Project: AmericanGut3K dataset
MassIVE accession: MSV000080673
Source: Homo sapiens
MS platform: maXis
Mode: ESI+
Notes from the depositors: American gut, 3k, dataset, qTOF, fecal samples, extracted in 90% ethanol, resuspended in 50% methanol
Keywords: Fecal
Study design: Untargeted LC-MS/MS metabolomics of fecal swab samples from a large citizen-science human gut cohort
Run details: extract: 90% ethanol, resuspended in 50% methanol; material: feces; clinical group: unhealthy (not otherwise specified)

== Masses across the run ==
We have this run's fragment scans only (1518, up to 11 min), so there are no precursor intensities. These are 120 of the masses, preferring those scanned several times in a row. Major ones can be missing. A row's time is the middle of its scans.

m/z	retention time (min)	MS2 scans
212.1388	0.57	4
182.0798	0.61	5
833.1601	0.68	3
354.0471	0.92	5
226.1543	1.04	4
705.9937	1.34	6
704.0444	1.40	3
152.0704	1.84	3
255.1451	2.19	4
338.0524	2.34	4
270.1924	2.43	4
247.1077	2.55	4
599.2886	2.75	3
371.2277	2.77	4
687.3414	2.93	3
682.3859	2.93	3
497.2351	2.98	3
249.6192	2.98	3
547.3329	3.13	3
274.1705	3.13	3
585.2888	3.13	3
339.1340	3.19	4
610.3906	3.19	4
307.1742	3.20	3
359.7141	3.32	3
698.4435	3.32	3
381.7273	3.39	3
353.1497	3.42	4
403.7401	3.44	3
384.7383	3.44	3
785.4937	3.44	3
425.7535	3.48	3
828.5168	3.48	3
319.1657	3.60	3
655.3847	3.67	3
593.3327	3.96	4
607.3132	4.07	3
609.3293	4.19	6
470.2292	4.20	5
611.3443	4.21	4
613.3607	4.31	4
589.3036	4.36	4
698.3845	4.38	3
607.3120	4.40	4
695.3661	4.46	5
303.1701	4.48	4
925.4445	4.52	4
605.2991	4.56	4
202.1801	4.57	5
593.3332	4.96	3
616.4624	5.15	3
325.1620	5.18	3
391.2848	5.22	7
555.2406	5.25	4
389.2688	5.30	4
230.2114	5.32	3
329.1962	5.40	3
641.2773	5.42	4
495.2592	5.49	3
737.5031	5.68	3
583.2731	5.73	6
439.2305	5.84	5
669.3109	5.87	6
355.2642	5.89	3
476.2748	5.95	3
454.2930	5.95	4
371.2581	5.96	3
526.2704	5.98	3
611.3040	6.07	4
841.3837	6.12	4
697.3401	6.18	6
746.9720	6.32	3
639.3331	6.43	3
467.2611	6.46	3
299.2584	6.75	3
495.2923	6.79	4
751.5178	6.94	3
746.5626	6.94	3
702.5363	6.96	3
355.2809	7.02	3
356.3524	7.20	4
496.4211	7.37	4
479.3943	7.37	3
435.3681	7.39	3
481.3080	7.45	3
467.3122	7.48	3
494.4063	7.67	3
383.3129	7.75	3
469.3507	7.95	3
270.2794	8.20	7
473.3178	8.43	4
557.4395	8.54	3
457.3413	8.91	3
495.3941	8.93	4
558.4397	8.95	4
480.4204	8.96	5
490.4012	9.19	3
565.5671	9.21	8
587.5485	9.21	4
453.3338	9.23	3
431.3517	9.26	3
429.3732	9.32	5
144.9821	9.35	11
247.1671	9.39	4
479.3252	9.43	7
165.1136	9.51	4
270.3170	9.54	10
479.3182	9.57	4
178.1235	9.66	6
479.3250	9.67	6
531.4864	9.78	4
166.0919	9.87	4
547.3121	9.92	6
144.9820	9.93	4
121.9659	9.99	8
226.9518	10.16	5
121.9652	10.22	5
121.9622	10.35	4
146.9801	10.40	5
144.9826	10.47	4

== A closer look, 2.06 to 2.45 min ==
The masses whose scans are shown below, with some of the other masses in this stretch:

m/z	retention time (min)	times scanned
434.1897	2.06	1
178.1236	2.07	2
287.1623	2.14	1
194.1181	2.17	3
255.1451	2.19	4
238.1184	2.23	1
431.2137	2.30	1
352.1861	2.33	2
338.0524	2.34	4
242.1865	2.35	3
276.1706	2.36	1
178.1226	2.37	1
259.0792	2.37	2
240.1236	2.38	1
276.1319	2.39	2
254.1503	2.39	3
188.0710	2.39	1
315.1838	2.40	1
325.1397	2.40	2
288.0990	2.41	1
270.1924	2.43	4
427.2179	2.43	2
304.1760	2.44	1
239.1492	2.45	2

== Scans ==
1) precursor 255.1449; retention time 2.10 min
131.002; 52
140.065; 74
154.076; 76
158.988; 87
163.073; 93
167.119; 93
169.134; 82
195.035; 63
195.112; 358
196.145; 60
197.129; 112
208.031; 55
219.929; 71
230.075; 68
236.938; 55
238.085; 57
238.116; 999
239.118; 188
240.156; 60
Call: Composition C11H19N4O3+; not identified further.

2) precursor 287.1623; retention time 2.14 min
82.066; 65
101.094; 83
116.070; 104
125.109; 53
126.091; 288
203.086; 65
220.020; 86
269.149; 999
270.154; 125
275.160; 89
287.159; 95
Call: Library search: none. Formula: undetermined.

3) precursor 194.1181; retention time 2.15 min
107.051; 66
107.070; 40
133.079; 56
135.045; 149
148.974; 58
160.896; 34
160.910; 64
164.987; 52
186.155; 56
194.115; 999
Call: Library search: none. Formula: undetermined. Losses from the precursor: C3H9N to 135.045.

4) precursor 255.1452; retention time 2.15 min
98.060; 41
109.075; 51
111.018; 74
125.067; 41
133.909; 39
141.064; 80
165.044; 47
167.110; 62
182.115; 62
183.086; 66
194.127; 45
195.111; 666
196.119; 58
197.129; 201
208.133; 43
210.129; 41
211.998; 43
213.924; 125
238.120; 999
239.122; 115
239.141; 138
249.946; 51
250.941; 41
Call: Composition C11H19N4O3+; not identified further.

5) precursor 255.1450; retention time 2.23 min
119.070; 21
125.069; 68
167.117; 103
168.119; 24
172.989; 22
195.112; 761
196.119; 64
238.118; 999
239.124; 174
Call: C11H19N4O3+; most likely C11H18N4O3 as [M+H]+. No structure assigned.
Candidates for C11H18N4O3 [M+H]+, with the chance of each:
- NC(=O)NCCCC1NC(=O)C2CCCN2C1=O (in silico), p=0.22
- something else, p=0.78
Peak formulas, by exact mass:
- 167.117: C9H15N2O+ (loss of C2H4N2O2)
- 195.112: C10H15N2O2+ (loss of CH4N2O)
- 238.118: C11H16N3O3+ (loss of NH3)

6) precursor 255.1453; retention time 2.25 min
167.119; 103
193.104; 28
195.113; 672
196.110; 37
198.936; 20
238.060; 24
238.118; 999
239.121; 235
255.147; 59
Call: C11H19N4O3+; most likely C11H18N4O3 as [M+H]+. No structure assigned.
Candidates for C11H18N4O3 [M+H]+, with the chance of each:
- NC(=O)NCCCC1NC(=O)C2CCCN2C1=O (in silico), p=0.22
- something else, p=0.78
Peak formulas, by exact mass:
- 195.113: C10H15N2O2+ (loss of CH4N2O)
- 238.118: C11H16N3O3+ (loss of NH3)
- 255.147: C11H19N4O3+ precursor

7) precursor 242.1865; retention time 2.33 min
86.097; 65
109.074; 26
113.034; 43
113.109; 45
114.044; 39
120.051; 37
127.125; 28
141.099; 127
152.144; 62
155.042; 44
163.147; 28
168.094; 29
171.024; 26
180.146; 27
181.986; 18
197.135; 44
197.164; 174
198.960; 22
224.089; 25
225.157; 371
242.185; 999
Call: Tentative composition C12H24N3O2+. A better scan would help confirm this.

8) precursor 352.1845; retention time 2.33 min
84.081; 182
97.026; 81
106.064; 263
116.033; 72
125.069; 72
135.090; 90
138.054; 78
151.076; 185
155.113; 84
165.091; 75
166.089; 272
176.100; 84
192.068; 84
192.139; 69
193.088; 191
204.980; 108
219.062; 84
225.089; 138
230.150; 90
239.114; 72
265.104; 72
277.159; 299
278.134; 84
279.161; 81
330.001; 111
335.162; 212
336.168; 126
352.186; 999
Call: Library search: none. Formula: undetermined. Low-mass fragments fit 165.091 C10H13O2+, 151.076 C9H11O2+, 106.064 C7H8N+, 84.081 C5H10N+.

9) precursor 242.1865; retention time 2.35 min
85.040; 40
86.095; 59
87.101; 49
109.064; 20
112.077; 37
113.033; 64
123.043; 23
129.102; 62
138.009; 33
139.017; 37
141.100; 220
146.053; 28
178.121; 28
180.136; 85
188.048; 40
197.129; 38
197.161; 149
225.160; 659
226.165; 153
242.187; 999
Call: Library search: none. Formula: undetermined. Losses from the precursor: NH3 to 225.160. Low-mass fragments fit 86.095 C5H12N+, 85.040 C3H5N2O+.

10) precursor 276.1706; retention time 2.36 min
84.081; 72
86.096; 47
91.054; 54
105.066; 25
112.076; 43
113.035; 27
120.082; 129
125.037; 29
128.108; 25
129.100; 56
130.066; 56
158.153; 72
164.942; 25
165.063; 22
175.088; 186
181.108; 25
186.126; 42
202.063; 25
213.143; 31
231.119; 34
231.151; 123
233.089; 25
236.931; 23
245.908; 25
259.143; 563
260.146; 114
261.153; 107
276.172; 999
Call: Composition C15H22N3O2+; not identified further. A better scan would help confirm this.

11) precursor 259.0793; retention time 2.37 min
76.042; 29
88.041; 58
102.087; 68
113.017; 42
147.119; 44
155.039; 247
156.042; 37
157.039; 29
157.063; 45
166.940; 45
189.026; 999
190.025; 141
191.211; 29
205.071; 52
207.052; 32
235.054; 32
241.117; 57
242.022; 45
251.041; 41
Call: [M+H]+ of C8H14N6S2, probably N=C(N)CCSCc1csc(N=C(N)N)n1.
Candidates for C8H14N6S2 [M+H]+, with the chance of each:
- N=C(N)CCSCc1csc(N=C(N)N)n1, p=0.72
- something else, p=0.28
Peak formulas, by exact mass:
- 113.017: C4H5N2S+
- 155.039: C5H7N4S+ (piece *Cc1csc(N=C(N)N)n1)
- 189.026: C5H9N4S2+ (piece *SCc1csc(N=C(N)N)n1)

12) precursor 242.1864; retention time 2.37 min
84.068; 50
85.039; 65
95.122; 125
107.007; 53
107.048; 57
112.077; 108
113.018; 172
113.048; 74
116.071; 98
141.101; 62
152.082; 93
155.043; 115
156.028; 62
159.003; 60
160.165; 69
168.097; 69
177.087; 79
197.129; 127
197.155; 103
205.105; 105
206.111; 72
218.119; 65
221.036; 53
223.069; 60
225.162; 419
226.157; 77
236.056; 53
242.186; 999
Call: Tentative composition C12H24N3O2+. A better scan would help confirm this.

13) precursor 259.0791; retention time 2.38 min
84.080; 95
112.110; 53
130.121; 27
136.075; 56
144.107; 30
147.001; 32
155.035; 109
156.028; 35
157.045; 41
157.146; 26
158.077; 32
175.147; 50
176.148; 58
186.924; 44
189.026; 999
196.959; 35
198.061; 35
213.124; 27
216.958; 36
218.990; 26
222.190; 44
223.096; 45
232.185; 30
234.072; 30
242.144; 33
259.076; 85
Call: Tentative composition C8H15N6S2+.
Candidates for C8H14N6S2 [M+H]+, with the chance of each:
- N=C(N)CCSCc1csc(N=C(N)N)n1, p=0.29
- something else, p=0.71
Peak formulas, by exact mass:
- 84.080: C5H10N+
- 189.026: C5H9N4S2+ (loss of C3H6N2)
- 259.076: C8H15N6S2+ precursor

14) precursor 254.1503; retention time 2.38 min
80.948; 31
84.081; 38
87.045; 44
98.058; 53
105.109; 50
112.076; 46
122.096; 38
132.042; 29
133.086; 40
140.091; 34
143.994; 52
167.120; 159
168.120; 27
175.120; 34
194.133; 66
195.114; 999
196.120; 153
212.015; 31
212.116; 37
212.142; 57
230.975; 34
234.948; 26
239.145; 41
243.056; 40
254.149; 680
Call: C12H20N3O3+; most likely C12H19N3O3 as [M+H]+. No structure assigned. A better scan would help confirm this.
Peak formulas, by exact mass:
- 112.076: C6H10NO+
- 195.114: C10H15N2O2+ (loss of C2H5NO)
- 196.120: C10H16N2O2+•
- 254.149: C12H20N3O3+ precursor

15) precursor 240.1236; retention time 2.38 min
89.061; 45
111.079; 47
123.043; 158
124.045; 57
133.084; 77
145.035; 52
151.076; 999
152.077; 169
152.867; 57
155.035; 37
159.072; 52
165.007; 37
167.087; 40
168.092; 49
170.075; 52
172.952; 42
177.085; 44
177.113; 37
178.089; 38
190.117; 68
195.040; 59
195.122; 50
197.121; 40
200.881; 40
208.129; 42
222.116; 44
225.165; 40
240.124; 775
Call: Tentative composition C12H18NO4+.
Peak formulas, by exact mass:
- 89.061: C4H9O2+
- 123.043: C7H7O2+
- 151.076: C9H11O2+ (loss of C3H7NO2)
- 240.124: C12H18NO4+ precursor

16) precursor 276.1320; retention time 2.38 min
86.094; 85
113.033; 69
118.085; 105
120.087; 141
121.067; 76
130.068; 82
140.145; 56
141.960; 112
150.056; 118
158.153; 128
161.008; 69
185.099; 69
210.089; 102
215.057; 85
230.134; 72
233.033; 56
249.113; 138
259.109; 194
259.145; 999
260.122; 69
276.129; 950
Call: Comes out with scan 14, and together they fit one molecule, C12H19N3O3, as [M+H]+ there and [M+Na]+ here. So this ion is probably C12H19N3NaO3+.

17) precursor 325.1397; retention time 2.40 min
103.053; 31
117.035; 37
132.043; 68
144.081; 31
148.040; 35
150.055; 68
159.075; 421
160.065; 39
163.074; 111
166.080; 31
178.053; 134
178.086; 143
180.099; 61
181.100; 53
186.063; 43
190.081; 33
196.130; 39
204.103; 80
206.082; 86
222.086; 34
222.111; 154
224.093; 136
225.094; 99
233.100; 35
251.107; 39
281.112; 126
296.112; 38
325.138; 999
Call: Tentative composition C15H21N2O6+. A better scan would help confirm this.
Candidates for C15H20N2O6 [M+H]+, with the chance of each:
- Quinoxalinedione + 2Methyl +, Cc1cc2[nH]c(=O)c(=O)n(CC(O)C(O)C(O)CO)c2cc1C, p=0.23
- Cc1cc2[nH]c(=O)c(=O)n(C(O)C(O)C(O)CCO)c2cc1C (in silico), p=0.06
- something else, p=0.71
Peak formulas, by exact mass:
- 103.053: C8H7+
- 132.043: C8H6NO+
- 144.081: C10H10N+
- 150.055: C8H8NO2+
- 163.074: C10H11O2+
- 178.086: C10H12NO2+
- 181.100: C14H13+
- 186.063: C7H10N2O4+•
- 206.082: C11H12NO3+
- 222.111: C12H16NO3+
- 224.093: C14H12N2O+•
- 233.100: C10H17O6+ (loss of C5H4N2)
- 281.112: C13H17N2O5+ (loss of C2H4O)
- 296.112: C14H18NO6+ (loss of CH3N)
- 325.138: C15H21N2O6+ precursor

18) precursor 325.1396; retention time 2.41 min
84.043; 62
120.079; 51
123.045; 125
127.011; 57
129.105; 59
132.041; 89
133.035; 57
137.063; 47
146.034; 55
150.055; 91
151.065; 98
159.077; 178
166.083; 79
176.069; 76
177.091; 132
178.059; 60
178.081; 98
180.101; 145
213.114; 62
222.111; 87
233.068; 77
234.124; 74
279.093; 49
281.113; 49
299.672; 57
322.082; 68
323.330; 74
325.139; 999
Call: Tentative composition C15H21N2O6+. A better scan would help confirm this.
Candidates for C15H20N2O6 [M+H]+, with the chance of each:
- Quinoxalinedione + 2Methyl +, Cc1cc2[nH]c(=O)c(=O)n(CC(O)C(O)C(O)CO)c2cc1C, p=0.23
- Cc1cc2[nH]c(=O)c(=O)n(C(O)C(O)C(O)CCO)c2cc1C (in silico), p=0.06
- something else, p=0.71
Peak formulas, by exact mass:
- 123.045: C7H7O2+
- 150.055: C8H8NO2+
- 177.091: C11H13O2+
- 180.101: C10H14NO2+
- 213.114: C14H15NO+•
- 222.111: C12H16NO3+
- 233.068: C12H11NO4+•
- 234.124: C14H18O3+•
- 281.113: C13H17N2O5+ (loss of C2H4O)
- 325.139: C15H21N2O6+ precursor

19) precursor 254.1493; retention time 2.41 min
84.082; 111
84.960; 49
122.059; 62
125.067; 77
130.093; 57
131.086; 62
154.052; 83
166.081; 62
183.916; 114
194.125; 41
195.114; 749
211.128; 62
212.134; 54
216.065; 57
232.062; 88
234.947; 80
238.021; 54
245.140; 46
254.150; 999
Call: Tentative composition C12H20N3O3+. A better scan would help confirm this.

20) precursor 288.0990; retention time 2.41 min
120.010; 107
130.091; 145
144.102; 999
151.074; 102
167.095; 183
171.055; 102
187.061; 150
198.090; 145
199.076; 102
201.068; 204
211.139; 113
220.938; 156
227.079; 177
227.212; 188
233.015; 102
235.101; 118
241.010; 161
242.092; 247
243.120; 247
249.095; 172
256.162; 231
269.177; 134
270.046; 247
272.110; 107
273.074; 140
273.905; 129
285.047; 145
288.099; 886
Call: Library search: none. Ranked ion formulas (unconfirmed): C14H14N3O4+, score 0.10.

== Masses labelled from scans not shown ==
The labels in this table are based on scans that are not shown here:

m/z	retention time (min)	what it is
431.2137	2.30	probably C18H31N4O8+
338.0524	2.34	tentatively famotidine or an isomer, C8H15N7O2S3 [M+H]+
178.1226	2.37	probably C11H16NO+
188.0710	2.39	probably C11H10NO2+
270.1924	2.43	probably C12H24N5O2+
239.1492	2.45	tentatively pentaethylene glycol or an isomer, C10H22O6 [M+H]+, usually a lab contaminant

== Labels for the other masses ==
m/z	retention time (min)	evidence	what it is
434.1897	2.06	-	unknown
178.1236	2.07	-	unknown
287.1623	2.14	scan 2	unknown
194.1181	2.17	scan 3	unknown
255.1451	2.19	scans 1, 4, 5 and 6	probably C11H18N4O3 [M+H]+
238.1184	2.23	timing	probably [M+H-NH3]+ of the molecule that gives 255.1451 (C11H18N4O3)
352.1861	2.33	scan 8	unknown
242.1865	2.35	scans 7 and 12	tentatively C12H24N3O2+
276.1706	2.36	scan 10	probably C15H22N3O2+
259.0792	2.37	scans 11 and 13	likely N=C(N)CCSCc1csc(N=C(N)N)n1, C8H14N6S2 [M+H]+
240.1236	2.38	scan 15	tentatively C12H18NO4+
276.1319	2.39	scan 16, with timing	probably [M+Na]+ of the molecule that gives 254.1503 (C12H19N3O3)
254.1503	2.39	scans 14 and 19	probably C12H19N3O3 [M+H]+
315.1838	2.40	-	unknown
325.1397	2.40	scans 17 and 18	tentatively C15H21N2O6+
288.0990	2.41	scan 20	unknown
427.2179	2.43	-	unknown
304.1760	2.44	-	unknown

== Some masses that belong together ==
- At 2.19 min, 2 masses probably come from one molecule, C11H18N4O3: 255.1451 [M+H]+ and 238.1184 [M+H-NH3]+.
- At 2.39 min, 2 masses probably come from one molecule, C12H19N3O3: 254.1503 [M+H]+ and 276.1319 [M+Na]+.